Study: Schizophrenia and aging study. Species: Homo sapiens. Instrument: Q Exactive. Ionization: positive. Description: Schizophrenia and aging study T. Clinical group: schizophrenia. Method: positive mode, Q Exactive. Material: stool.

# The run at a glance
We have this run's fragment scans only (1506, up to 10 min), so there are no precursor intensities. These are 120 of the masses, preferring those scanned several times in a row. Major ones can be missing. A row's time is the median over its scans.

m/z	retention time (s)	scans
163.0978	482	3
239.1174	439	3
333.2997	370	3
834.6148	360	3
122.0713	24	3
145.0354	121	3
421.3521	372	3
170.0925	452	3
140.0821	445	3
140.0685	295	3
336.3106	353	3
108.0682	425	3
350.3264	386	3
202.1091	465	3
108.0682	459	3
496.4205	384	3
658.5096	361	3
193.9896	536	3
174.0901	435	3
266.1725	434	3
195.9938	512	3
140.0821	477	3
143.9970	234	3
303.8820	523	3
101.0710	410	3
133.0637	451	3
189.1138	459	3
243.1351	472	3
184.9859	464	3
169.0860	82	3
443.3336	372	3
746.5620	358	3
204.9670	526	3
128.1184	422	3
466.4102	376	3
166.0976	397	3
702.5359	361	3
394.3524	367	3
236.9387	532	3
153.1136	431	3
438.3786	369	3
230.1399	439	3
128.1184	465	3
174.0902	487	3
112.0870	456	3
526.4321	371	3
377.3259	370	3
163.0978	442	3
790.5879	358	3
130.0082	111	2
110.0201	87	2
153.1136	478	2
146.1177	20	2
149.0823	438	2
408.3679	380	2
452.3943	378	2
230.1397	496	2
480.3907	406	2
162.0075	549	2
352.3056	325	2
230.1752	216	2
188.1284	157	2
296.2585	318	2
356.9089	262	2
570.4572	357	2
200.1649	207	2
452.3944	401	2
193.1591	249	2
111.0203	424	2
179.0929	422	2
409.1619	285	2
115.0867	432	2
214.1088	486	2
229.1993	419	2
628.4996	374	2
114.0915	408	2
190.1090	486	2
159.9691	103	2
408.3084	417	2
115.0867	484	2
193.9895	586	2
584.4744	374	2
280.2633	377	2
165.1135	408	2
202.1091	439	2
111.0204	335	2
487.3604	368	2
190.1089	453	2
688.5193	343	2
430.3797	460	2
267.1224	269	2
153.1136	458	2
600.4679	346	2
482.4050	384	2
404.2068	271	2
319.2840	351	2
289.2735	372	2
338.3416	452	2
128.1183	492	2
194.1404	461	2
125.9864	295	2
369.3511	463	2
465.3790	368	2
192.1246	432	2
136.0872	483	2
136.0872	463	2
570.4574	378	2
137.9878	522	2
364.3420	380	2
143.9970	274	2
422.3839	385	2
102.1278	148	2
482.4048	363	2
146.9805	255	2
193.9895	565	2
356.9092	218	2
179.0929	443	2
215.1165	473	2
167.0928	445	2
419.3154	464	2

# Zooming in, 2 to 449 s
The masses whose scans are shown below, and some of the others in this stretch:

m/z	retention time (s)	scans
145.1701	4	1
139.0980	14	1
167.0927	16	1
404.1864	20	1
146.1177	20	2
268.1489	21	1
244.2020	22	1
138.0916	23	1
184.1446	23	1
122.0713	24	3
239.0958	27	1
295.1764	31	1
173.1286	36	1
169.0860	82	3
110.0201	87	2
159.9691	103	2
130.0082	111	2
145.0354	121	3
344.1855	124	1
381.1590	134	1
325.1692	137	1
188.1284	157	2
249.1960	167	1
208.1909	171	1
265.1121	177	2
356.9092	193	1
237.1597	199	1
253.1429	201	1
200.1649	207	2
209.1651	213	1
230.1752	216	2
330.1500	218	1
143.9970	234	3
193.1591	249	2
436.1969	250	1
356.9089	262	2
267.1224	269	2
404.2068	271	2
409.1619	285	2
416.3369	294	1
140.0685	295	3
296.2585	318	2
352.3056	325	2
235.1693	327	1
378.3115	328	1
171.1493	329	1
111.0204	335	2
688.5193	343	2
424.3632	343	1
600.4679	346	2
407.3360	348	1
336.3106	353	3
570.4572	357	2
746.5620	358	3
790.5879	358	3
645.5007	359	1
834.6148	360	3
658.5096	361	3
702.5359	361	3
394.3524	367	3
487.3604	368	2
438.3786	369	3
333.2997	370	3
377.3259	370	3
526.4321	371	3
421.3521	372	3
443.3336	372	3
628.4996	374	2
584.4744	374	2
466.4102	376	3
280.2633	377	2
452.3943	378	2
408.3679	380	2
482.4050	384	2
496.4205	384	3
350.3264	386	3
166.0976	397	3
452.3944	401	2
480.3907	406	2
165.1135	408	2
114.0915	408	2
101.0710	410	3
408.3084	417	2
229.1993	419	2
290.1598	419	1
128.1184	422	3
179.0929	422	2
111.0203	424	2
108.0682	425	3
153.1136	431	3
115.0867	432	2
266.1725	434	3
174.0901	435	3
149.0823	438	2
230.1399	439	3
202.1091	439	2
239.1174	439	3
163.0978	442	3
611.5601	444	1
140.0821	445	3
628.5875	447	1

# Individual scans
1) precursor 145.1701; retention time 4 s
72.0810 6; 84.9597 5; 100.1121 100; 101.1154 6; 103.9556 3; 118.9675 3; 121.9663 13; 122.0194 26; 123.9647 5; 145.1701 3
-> Likely formula C8H20N2 ([M+H]+, ion C8H21N2+). Class: Organonitrogen compounds.
Structure candidates for C8H20N2 [M+H]+, most likely first:
  N,N'-diethylbutane-1,4-diamine, CCNCCCCNCC 17%
  none of these 83%
Fragment ions:
  72.0810 = C4H10N+ (loss of C4H11N)
  100.1121 = C6H14N+ (loss of C2H7N)
  145.1701 = C8H21N2+ precursor

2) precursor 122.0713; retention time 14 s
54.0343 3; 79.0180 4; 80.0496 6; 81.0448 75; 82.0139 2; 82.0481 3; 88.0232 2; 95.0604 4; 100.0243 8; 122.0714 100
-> Composition C6H8N3+; not identified further.
Fragment ions:
  54.0343 = C3H4N+ (loss of C3H4N2)
  80.0496 = C5H6N+ (loss of CH2N2)
  81.0448 = C4H5N2+ (loss of C2H3N)
  95.0604 = C5H7N2+ (loss of HCN)
  122.0714 = C6H8N3+ precursor

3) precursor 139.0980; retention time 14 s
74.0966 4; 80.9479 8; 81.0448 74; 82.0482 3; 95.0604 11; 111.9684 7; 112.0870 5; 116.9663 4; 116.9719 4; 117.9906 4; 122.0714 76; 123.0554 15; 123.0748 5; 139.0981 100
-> Composition C6H11N4+; not identified further.
Fragment ions:
  81.0448 = C4H5N2+ (loss of C2H6N2)
  95.0604 = C5H7N2+ (loss of CH4N2)
  112.0870 = C5H10N3+ (loss of HCN)
  122.0714 = C6H8N3+ (loss of NH3)
  139.0981 = C6H11N4+ precursor

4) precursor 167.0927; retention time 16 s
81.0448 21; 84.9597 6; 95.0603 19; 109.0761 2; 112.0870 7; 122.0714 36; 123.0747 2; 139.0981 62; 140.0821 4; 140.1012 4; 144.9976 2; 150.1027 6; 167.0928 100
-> Composition C7H11N4O+; not identified further.
Fragment ions:
  81.0448 = C4H5N2+ (loss of C3H6N2O)
  95.0603 = C5H7N2+ (loss of C2H4N2O)
  112.0870 = C5H10N3+ (loss of C2HNO)
  122.0714 = C6H8N3+ (loss of CH3NO)
  139.0981 = C6H11N4+ (loss of CO)
  140.0821 = C6H10N3O+ (loss of HCN)
  167.0928 = C7H11N4O+ precursor

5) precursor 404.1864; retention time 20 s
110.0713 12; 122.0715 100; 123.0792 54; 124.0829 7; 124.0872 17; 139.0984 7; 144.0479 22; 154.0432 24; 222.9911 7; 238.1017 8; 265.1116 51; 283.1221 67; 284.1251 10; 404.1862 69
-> Ranked ion formulas (unconfirmed): C18H26N7O2S+, score 0.09. Small ions: 124.0872 C6H10N3+, 122.0715 C6H8N3+, 110.0713 C5H8N3+.

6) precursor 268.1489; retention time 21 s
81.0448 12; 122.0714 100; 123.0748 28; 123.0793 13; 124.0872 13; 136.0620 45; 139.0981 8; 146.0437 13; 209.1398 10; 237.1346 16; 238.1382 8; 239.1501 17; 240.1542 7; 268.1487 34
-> Small ions: 139.0981 C6H11N4+, 124.0872 C6H10N3+, 122.0714 C6H8N3+, 81.0448 C4H5N2+.

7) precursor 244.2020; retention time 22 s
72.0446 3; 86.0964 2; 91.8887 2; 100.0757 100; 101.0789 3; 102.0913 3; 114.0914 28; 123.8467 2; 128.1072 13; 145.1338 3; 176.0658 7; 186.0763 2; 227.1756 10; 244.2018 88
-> Likely formula C12H25N3O2 ([M+H]+, ion C12H26N3O2+).
Structure candidates for C12H25N3O2 [M+H]+, most likely first:
  CCC(=O)NCCCCNCCCNC(C)=O (in silico) 17%
  CCC(=O)NCCCNCCCCNC(C)=O (in silico) 4%
  none of these 79%
Fragment ions:
  100.0757 = C5H10NO+
  114.0914 = C6H12NO+
  128.1072 = C7H14NO+
  227.1756 = C12H23N2O2+ (loss of NH3)
  244.2018 = C12H26N3O2+ precursor

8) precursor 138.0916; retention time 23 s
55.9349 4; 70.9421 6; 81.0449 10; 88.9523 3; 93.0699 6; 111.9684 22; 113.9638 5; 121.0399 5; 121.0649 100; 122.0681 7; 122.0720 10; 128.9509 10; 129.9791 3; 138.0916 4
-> Composition C8H12NO+; not identified further.
Fragment ions:
  93.0699 = C7H9+ (loss of CH3NO)
  121.0649 = C8H9O+ (loss of NH3)
  138.0916 = C8H12NO+ precursor

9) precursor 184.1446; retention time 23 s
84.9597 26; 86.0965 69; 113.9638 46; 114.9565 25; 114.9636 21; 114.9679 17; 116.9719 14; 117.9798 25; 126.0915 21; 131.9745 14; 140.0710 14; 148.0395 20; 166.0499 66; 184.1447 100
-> Best ion formula, uncertain: C9H18N3O+. This ion alone may not settle the call. Some main peaks are unassigned, so the spectrum may be mixed.

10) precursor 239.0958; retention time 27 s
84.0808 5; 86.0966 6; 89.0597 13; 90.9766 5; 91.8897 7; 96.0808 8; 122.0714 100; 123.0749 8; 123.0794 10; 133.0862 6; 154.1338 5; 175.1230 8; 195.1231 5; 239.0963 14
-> Ranked ion formulas (unconfirmed): C10H15N4OS+, score 0.14. Small ions: 133.0862 C6H13O3+, 122.0714 C6H8N3+, 96.0808 C6H10N+, 89.0597 C4H9O2+, 86.0966 C5H12N+, 84.0808 C5H10N+.

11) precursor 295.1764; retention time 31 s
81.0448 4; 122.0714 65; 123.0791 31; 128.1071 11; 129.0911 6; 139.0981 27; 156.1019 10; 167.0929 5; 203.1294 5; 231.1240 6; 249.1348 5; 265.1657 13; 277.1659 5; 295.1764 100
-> Composition C14H23N4O3+; not identified further.
Fragment ions:
  81.0448 = C4H5N2+
  122.0714 = C6H8N3+
  123.0791 = C6H9N3+•
  128.1071 = C7H14NO+
  129.0911 = C7H13O2+
  139.0981 = C6H11N4+
  156.1019 = C8H14NO2+
  167.0929 = C7H11N4O+
  203.1294 = C11H15N4+ (loss of C3H8O3)
  231.1240 = C12H15N4O+
  249.1348 = C12H17N4O2+ (loss of C2H6O)
  265.1657 = C13H21N4O2+ (loss of CH2O)
  277.1659 = C14H21N4O2+ (loss of H2O)
  295.1764 = C14H23N4O3+ precursor

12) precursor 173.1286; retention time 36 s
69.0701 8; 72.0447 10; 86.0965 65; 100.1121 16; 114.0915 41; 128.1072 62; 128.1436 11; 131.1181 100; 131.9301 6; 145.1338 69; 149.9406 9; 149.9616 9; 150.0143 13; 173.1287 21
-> Level 3: related to the [M+H]+ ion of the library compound, CCC(=O)NCCCCCNC(C)=O, with -C2H4 (-28.0313 Da). 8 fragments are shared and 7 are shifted. So [M+H]+ of C8H16N2O2. The formula is firmer than the structure.
Fragment ions:
  69.0701 = C5H9+
  72.0447 = C3H6NO+
  86.0965 = C5H12N+ (loss of C3H5NO2)
  114.0915 = C6H12NO+ (loss of C2H5NO)
  128.1072 = C7H14NO+ (loss of CH3NO)
  131.1181 = C6H15N2O+ (loss of C2H2O)
  145.1338 = C7H17N2O+ (loss of CO)
  173.1287 = C8H17N2O2+ precursor

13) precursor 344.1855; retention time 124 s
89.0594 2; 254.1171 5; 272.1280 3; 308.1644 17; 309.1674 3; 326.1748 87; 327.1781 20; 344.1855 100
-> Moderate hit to 6beta-Naltrexol, C1CC(O)C2Oc3c(O)ccc4c3C23CCN(CC2CC2)C(C4)C13O; C20H25NO4 as [M+H]+. The formula is firmer than the structure.
Fragment ions:
  254.1171 = C16H16NO2+ (loss of C4H10O2)
  272.1280 = C16H18NO3+ (loss of C4H8O)
  308.1644 = C20H22NO2+ (loss of 2 H2O)
  326.1748 = C20H24NO3+ (loss of H2O)
  344.1855 = C20H26NO4+ precursor

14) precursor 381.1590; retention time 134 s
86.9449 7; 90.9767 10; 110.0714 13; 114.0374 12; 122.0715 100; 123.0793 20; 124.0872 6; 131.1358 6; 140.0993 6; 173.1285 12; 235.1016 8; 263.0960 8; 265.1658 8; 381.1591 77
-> Ranked ion formulas (unconfirmed): C17H25N4O4S+, score 0.27. Small ions: 173.1285 C8H17N2O2+, 124.0872 C6H10N3+, 122.0715 C6H8N3+, 110.0714 C5H8N3+.

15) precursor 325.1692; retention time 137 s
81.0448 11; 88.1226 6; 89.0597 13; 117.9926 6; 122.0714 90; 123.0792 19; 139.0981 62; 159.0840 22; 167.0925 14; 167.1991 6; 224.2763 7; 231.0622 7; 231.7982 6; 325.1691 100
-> Ranked ion formulas (unconfirmed): C15H25N4O2S+, score 0.61. The first would be C15H24N4O2S as [M+H]+. If C15H25N4O2S+: fragment formulas: 167.0925 C7H11N4O+, 159.0840 C8H15OS+, 139.0981 C6H11N4+, 122.0714 C6H8N3+, 81.0448 C4H5N2+.

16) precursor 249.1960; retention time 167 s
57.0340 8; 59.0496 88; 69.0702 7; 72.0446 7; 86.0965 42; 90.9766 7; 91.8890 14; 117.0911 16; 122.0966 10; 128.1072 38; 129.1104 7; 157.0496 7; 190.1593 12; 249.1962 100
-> Likely formula C15H24N2O ([M+H]+, ion C15H25N2O+).
Fragment ions:
  57.0340 = C3H5O+
  59.0496 = C3H7O+
  69.0702 = C5H9+
  72.0446 = C3H6NO+
  86.0965 = C5H12N+
  122.0966 = C8H12N+
  128.1072 = C7H14NO+
  190.1593 = C13H20N+ (loss of C2H5NO)
  249.1962 = C15H25N2O+ precursor

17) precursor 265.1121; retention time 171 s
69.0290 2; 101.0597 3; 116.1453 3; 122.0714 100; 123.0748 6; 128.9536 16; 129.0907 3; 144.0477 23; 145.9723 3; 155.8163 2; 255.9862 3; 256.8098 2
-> Best ion formula, uncertain: C12H17N4OS+. A better scan would help confirm this.
Fragment ions:
  122.0714 = C6H8N3+
  144.0477 = C6H10NOS+

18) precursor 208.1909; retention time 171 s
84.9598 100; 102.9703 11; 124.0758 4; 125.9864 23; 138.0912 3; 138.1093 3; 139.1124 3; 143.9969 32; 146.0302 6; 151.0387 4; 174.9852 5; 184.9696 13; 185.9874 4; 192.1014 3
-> Best ion formula, uncertain: C10H26NO3+. This ion alone may not settle the call. Some main peaks are unassigned, so the spectrum may be mixed.

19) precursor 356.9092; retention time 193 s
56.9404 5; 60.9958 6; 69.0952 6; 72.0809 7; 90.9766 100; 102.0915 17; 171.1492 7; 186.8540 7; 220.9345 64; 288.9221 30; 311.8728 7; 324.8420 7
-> Small ions: 102.0915 C5H12NO+, 72.0809 C4H10N+.

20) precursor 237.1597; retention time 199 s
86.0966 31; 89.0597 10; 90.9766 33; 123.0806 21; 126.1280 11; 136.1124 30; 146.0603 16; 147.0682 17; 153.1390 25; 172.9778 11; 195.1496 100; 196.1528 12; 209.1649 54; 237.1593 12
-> Composition C13H21N2O2+; not identified further.
Fragment ions:
  86.0966 = C5H12N+
  123.0806 = C8H11O+
  126.1280 = C8H16N+
  136.1124 = C9H14N+
  147.0682 = C9H9NO+•
  153.1390 = C9H17N2+ (loss of C4H4O2)
  195.1496 = C11H19N2O+ (loss of C2H2O)
  209.1649 = C12H21N2O+ (loss of CO)
  237.1593 = C13H21N2O2+ precursor

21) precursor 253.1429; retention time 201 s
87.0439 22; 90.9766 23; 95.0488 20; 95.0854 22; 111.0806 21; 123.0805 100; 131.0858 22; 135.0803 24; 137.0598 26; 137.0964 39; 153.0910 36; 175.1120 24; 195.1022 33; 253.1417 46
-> Best ion formula, uncertain: C14H21O4+. Possibly formed in the source.
Fragment ions:
  87.0439 = C4H7O2+
  95.0488 = C6H7O+
  95.0854 = C7H11+
  111.0806 = C7H11O+
  123.0805 = C8H11O+
  131.0858 = C10H11+
  135.0803 = C9H11O+
  137.0598 = C8H9O2+
  137.0964 = C9H13O+
  153.0910 = C9H13O2+
  175.1120 = C12H15O+ (loss of C2H6O3)
  195.1022 = C11H15O3+ (loss of C3H6O)
  253.1417 = C14H21O4+ precursor

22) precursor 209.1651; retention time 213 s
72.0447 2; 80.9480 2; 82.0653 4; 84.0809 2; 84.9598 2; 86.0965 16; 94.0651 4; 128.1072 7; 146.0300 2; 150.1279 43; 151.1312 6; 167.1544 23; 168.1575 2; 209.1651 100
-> Likely formula C12H20N2O ([M+H]+, ion C12H21N2O+).
Fragment ions:
  72.0447 = C3H6NO+
  82.0653 = C5H8N+
  84.0809 = C5H10N+
  86.0965 = C5H12N+
  94.0651 = C6H8N+
  128.1072 = C7H14NO+ (loss of C5H7N)
  150.1279 = C10H16N+ (loss of C2H5NO)
  167.1544 = C10H19N2+ (loss of C2H2O)
  209.1651 = C12H21N2O+ precursor

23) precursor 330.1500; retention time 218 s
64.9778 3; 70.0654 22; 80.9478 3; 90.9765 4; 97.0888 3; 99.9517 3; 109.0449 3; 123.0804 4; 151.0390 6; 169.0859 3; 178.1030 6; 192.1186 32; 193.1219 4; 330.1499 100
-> [M+H]+ of C19H20FNO3. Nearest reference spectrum Paroxetine, Fc1ccc(C2CCNCC2COc2ccc3c(c2)OCO3)cc1; the fit is partial, so an isomer is as likely.
Fragment ions:
  70.0654 = C4H8N+
  109.0449 = C7H6F+
  151.0390 = C8H7O3+
  178.1030 = C11H13FN+
  192.1186 = C12H15FN+
  330.1499 = C19H21FNO3+ precursor

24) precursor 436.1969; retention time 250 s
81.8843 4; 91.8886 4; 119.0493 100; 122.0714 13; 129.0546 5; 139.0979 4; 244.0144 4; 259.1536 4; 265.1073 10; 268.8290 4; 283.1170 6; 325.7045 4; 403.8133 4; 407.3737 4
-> Best ion formula, uncertain: C22H30NO8+. This ion alone may not settle the call.
Fragment ions:
  119.0493 = C8H7O+
  129.0546 = C6H9O3+
  265.1073 = C14H17O5+
  283.1170 = C14H19O6+

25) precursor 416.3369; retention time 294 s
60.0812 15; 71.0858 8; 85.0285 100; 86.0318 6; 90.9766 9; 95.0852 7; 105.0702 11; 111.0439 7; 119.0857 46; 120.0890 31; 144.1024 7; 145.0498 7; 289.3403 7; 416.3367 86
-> Level 3: CAR 16:0;O | C23H45NO5 | [M+H]+.
Fragment ions:
  60.0812 = C3H10N+
  71.0858 = C5H11+
  85.0285 = C4H5O2+
  95.0852 = C7H11+
  105.0702 = C8H9+
  111.0439 = C6H7O2+
  119.0857 = C9H11+
  144.1024 = C7H14NO2+
  145.0498 = C6H9O4+
  416.3367 = C23H46NO5+ precursor

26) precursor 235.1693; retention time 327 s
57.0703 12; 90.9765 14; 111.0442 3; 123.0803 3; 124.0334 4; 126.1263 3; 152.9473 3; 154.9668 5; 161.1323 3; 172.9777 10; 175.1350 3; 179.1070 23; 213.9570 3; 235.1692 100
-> Likely 3,5-Ditert-butyl-4-hydroxybenzaldehyde, CC(C)(C)c1cc(C=O)cc(C(C)(C)C)c1O (C15H22O2, [M+H]+).

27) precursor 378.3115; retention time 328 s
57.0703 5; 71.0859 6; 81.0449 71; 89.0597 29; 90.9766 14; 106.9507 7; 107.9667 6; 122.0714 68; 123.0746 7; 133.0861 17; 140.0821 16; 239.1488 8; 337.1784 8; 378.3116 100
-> Best ion formula, uncertain: C22H40N3O2+.
Fragment ions:
  57.0703 = C4H9+
  71.0859 = C5H11+
  81.0449 = C4H5N2+
  122.0714 = C6H8N3+
  140.0821 = C6H10N3O+
  378.3116 = C22H40N3O2+ precursor

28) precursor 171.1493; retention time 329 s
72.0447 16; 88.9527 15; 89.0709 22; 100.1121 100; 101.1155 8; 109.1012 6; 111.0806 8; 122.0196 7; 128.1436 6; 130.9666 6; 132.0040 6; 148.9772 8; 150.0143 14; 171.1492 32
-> Likely formula C9H18N2O ([M+H]+, ion C9H19N2O+).
Fragment ions:
  72.0447 = C3H6NO+ (loss of C6H13N)
  89.0709 = C3H9N2O+ (loss of C6H10)
  100.1121 = C6H14N+ (loss of C3H5NO)
  109.1012 = C8H13+ (loss of CH6N2O)
  111.0806 = C7H11O+ (loss of C2H8N2)
  128.1436 = C8H18N+ (loss of HNCO)
  171.1492 = C9H19N2O+ precursor

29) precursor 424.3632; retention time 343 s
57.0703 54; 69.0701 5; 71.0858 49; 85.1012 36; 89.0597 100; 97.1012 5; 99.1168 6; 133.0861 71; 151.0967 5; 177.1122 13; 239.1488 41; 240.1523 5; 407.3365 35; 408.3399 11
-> [M+NH4]+ of C22H46O6; a weak lead is Laureth-5, CCCCCCCCCCCCOCCOCCOCCOCCOCCO or something close to it.
Fragment ions:
  57.0703 = C4H9+
  69.0701 = C5H9+
  71.0858 = C5H11+
  85.1012 = C6H13+
  97.1012 = C7H13+
  99.1168 = C7H15+
  151.0967 = C6H15O4+
  239.1488 = C10H23O6+
  407.3365 = C22H47O6+ (loss of NH3)

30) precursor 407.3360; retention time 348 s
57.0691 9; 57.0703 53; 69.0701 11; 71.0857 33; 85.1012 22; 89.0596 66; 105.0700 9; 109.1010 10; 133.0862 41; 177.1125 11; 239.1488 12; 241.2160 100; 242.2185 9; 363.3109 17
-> Appears at about the same time as scan 29, and together they fit one molecule, C22H46O6, as [M+NH4]+ there and [M+H]+ here. That would make the ion C22H47O6+.
Fragment ions:
  57.0691 = C4H9+
  57.0703 = C4H9+
  69.0701 = C5H9+
  71.0857 = C5H11+
  85.1012 = C6H13+
  105.0700 = C8H9+
  109.1010 = C8H13+
  239.1488 = C10H23O6+
  363.3109 = C20H43O5+ (loss of C2H4O)

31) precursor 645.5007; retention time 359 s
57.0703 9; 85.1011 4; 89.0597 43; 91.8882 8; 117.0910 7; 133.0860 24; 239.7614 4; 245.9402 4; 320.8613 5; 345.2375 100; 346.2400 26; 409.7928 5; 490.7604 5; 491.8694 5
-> Small ions: 133.0860 C6H13O3+, 117.0910 C6H13O2+, 89.0597 C4H9O2+, 57.0703 C4H9+. Often a marker: 133.0860 (polyethylene glycol unit), 89.0597 (polyethylene glycol unit); isomers are possible.

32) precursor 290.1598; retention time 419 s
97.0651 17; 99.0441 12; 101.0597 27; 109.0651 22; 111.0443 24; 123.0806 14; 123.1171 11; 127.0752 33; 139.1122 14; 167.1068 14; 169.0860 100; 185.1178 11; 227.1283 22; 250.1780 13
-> Likely formula C13H20O6 ([M+NH4]+, ion C13H24NO6+).
Structure candidates for C13H20O6 [M+NH4]+, most likely first:
  6,8-dioxotridecanedioic acid, O=C(O)CCCCC(=O)CC(=O)CCCCC(=O)O 5%
  CCC1CC(=O)OC(C)CC(=O)OC(C)CC(=O)O1 3%
  CC(C)(CC(=O)CC(=O)CC(C)(C)C(=O)O)C(=O)O (in silico) 3%
  none of these 89%
Fragment ions:
  97.0651 = C6H9O+
  99.0441 = C5H7O2+
  101.0597 = C5H9O2+
  109.0651 = C7H9O+
  111.0443 = C6H7O2+
  123.0806 = C8H11O+
  123.1171 = C9H15+
  127.0752 = C7H11O2+
  139.1122 = C9H15O+
  167.1068 = C10H15O2+
  169.0860 = C9H13O3+
  185.1178 = C10H17O3+
  227.1283 = C12H19O4+ (loss of CH5NO2)

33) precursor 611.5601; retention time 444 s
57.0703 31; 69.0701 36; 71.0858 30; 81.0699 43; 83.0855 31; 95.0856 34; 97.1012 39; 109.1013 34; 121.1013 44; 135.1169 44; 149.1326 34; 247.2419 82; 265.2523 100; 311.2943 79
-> Best ion formula, uncertain: C38H75O5+. This ion alone may not settle the call.
Fragment ions:
  57.0703 = C4H9+
  69.0701 = C5H9+
  71.0858 = C5H11+
  81.0699 = C6H9+
  83.0855 = C6H11+
  95.0856 = C7H11+
  97.1012 = C7H13+
  109.1013 = C8H13+
  121.1013 = C9H13+
  135.1169 = C10H15+
  149.1326 = C11H17+
  247.2419 = C18H31+
  265.2523 = C18H33O+
  311.2943 = C20H39O2+

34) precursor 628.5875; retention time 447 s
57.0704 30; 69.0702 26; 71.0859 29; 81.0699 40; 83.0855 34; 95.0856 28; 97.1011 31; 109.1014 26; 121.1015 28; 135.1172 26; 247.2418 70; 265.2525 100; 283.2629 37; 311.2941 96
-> Likely formula C38H74O5 ([M+NH4]+, ion C38H78NO5+).
Structure candidates for C38H74O5 [M+NH4]+, most likely first:
  (18-ethoxy-18-oxooctadecan-7-yl) 12-hydroxyoctadecanoate, CCCCCCC(O)CCCCCCCCCCC(=O)OC(CCCCCC)CCCCCCCCCCC(=O)OCC 11%
  none of these 89%
Fragment ions:
  57.0704 = C4H9+
  69.0702 = C5H9+
  71.0859 = C5H11+
  81.0699 = C6H9+
  83.0855 = C6H11+
  95.0856 = C7H11+
  97.1011 = C7H13+
  109.1014 = C8H13+
  121.1015 = C9H13+
  135.1172 = C10H15+
  247.2418 = C18H31+
  265.2525 = C18H33O+
  283.2629 = C18H35O2+
  311.2941 = C20H39O2+

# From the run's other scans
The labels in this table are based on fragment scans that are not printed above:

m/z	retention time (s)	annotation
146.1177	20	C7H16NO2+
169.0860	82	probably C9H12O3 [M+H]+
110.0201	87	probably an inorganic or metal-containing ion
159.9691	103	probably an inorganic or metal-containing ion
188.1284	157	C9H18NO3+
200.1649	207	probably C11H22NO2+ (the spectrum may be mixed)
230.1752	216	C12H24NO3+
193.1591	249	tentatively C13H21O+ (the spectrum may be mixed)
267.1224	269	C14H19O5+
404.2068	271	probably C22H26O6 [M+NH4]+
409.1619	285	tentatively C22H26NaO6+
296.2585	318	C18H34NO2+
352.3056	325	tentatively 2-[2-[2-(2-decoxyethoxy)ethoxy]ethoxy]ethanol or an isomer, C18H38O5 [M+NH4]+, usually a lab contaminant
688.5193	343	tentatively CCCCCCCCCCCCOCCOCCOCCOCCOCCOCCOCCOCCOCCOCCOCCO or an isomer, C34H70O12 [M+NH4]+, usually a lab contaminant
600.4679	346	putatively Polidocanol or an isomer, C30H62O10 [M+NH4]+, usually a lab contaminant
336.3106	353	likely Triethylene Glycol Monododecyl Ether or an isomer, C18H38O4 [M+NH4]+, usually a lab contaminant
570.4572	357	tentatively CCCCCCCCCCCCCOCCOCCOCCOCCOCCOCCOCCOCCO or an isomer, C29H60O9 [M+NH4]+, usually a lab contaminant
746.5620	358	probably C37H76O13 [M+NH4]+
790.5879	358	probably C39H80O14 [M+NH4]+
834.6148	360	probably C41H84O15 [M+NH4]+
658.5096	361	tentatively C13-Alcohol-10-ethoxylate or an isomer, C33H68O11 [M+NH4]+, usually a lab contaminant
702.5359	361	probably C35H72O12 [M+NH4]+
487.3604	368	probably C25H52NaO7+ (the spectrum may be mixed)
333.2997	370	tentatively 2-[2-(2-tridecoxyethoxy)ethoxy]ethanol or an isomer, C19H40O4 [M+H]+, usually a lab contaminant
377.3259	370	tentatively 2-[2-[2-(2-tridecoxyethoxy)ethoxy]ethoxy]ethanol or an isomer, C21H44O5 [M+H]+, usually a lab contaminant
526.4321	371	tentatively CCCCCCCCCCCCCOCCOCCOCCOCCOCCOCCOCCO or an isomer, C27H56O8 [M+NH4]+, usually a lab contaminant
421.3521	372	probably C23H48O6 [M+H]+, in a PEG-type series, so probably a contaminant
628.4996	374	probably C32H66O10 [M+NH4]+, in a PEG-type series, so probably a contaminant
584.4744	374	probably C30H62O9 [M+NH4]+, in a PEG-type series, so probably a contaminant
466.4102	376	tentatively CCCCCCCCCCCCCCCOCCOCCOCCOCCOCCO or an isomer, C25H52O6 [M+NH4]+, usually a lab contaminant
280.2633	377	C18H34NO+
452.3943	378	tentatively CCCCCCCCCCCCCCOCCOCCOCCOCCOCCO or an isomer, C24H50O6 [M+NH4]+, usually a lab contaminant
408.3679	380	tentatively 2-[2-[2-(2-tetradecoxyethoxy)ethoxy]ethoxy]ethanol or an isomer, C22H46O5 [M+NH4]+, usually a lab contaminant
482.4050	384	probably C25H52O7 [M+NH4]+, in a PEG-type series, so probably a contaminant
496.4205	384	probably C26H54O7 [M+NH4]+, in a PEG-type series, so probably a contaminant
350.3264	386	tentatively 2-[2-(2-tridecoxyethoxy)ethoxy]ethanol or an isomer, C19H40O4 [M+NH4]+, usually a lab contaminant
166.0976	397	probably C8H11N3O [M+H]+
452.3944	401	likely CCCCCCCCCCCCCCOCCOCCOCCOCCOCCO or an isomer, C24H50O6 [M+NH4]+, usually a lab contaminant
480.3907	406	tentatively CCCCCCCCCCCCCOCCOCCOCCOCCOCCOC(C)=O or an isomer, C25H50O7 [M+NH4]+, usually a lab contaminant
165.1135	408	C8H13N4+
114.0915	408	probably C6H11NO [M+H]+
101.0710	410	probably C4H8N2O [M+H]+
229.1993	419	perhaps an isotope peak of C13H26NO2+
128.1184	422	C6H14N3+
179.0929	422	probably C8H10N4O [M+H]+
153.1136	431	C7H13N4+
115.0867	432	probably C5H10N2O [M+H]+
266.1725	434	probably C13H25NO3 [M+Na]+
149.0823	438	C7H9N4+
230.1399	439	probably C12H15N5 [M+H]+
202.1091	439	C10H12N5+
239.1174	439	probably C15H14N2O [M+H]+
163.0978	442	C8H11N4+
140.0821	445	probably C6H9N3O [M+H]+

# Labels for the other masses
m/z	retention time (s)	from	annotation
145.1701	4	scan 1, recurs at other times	probably C8H20N2 [M+H]+ (perhaps background, or a peak's tail)
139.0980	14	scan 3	C6H11N4+
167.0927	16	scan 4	C7H11N4O+
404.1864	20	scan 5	no label
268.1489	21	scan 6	no label
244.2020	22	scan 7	probably C12H25N3O2 [M+H]+
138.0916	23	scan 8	C8H12NO+
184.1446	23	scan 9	tentatively C9H18N3O+ (the spectrum may be mixed)
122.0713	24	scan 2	C6H8N3+
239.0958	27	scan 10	no label
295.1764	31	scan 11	C14H23N4O3+
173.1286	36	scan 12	probably C8H16N2O2 [M+H]+
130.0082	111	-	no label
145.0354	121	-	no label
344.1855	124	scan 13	tentatively 6beta-Naltrexol or an isomer, C20H25NO4 [M+H]+
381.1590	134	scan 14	no label
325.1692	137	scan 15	no label
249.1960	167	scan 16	probably C15H24N2O [M+H]+
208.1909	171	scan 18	tentatively C10H26NO3+ (the spectrum may be mixed)
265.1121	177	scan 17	tentatively C12H17N4OS+
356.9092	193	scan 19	no label
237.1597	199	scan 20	C13H21N2O2+
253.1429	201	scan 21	tentatively C14H21O4+
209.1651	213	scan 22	probably C12H20N2O [M+H]+
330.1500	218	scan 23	tentatively Paroxetine or an isomer, C19H20FNO3 [M+H]+
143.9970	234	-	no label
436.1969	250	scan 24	tentatively C22H30NO8+
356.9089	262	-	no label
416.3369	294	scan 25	CAR 16:0;O, C23H45NO5 [M+H]+
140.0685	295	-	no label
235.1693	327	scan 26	likely 3,5-Ditert-butyl-4-hydroxybenzaldehyde, C15H22O2 [M+H]+, usually a lab contaminant
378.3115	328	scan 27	tentatively C22H40N3O2+
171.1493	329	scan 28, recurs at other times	probably C9H18N2O [M+H]+ (perhaps background, or a peak's tail)
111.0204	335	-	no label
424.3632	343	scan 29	tentatively Laureth-5 or an isomer, C22H46O6 [M+NH4]+, usually a lab contaminant
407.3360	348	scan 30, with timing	probably [M+H]+ of the molecule that gives 424.3632 (tentatively Laureth-5 or an isomer), usually a lab contaminant
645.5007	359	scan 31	no label
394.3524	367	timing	probably [M+NH4]+ of the molecule that gives 377.3259 (C21H44O5), usually a lab contaminant
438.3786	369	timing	probably [M+NH4]+ of the molecule that gives 421.3521 (C23H48O6), in a PEG-type series, so probably a contaminant
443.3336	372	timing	probably [M+Na]+ of the molecule that gives 421.3521 (C23H48O6), in a PEG-type series, so probably a contaminant
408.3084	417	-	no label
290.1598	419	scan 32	probably C13H20O6 [M+NH4]+
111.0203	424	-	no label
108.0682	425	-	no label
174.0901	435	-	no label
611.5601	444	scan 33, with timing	probably [M+H]+ of the molecule that gives 628.5875 (C38H74O5)
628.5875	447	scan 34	probably C38H74O5 [M+NH4]+

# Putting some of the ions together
- At 343 s, 2 masses probably come from one molecule, tentatively Laureth-5 or an isomer (C22H46O6), usually a lab contaminant: 424.3632 [M+NH4]+ and 407.3360 [M+H]+.
- At 370 s, 2 masses probably come from one molecule, tentatively 2-[2-[2-(2-tridecoxyethoxy)ethoxy]ethoxy]ethanol or an isomer (C21H44O5), usually a lab contaminant: 377.3259 [M+H]+ and 394.3524 [M+NH4]+.
- At 372 s, 3 masses probably come from one molecule, C23H48O6, in a PEG-type series, so probably a contaminant: 421.3521 [M+H]+, 443.3336 [M+Na]+ and 438.3786 [M+NH4]+.
- At 447 s, 2 masses probably come from one molecule, C38H74O5: 628.5875 [M+NH4]+ and 611.5601 [M+H]+.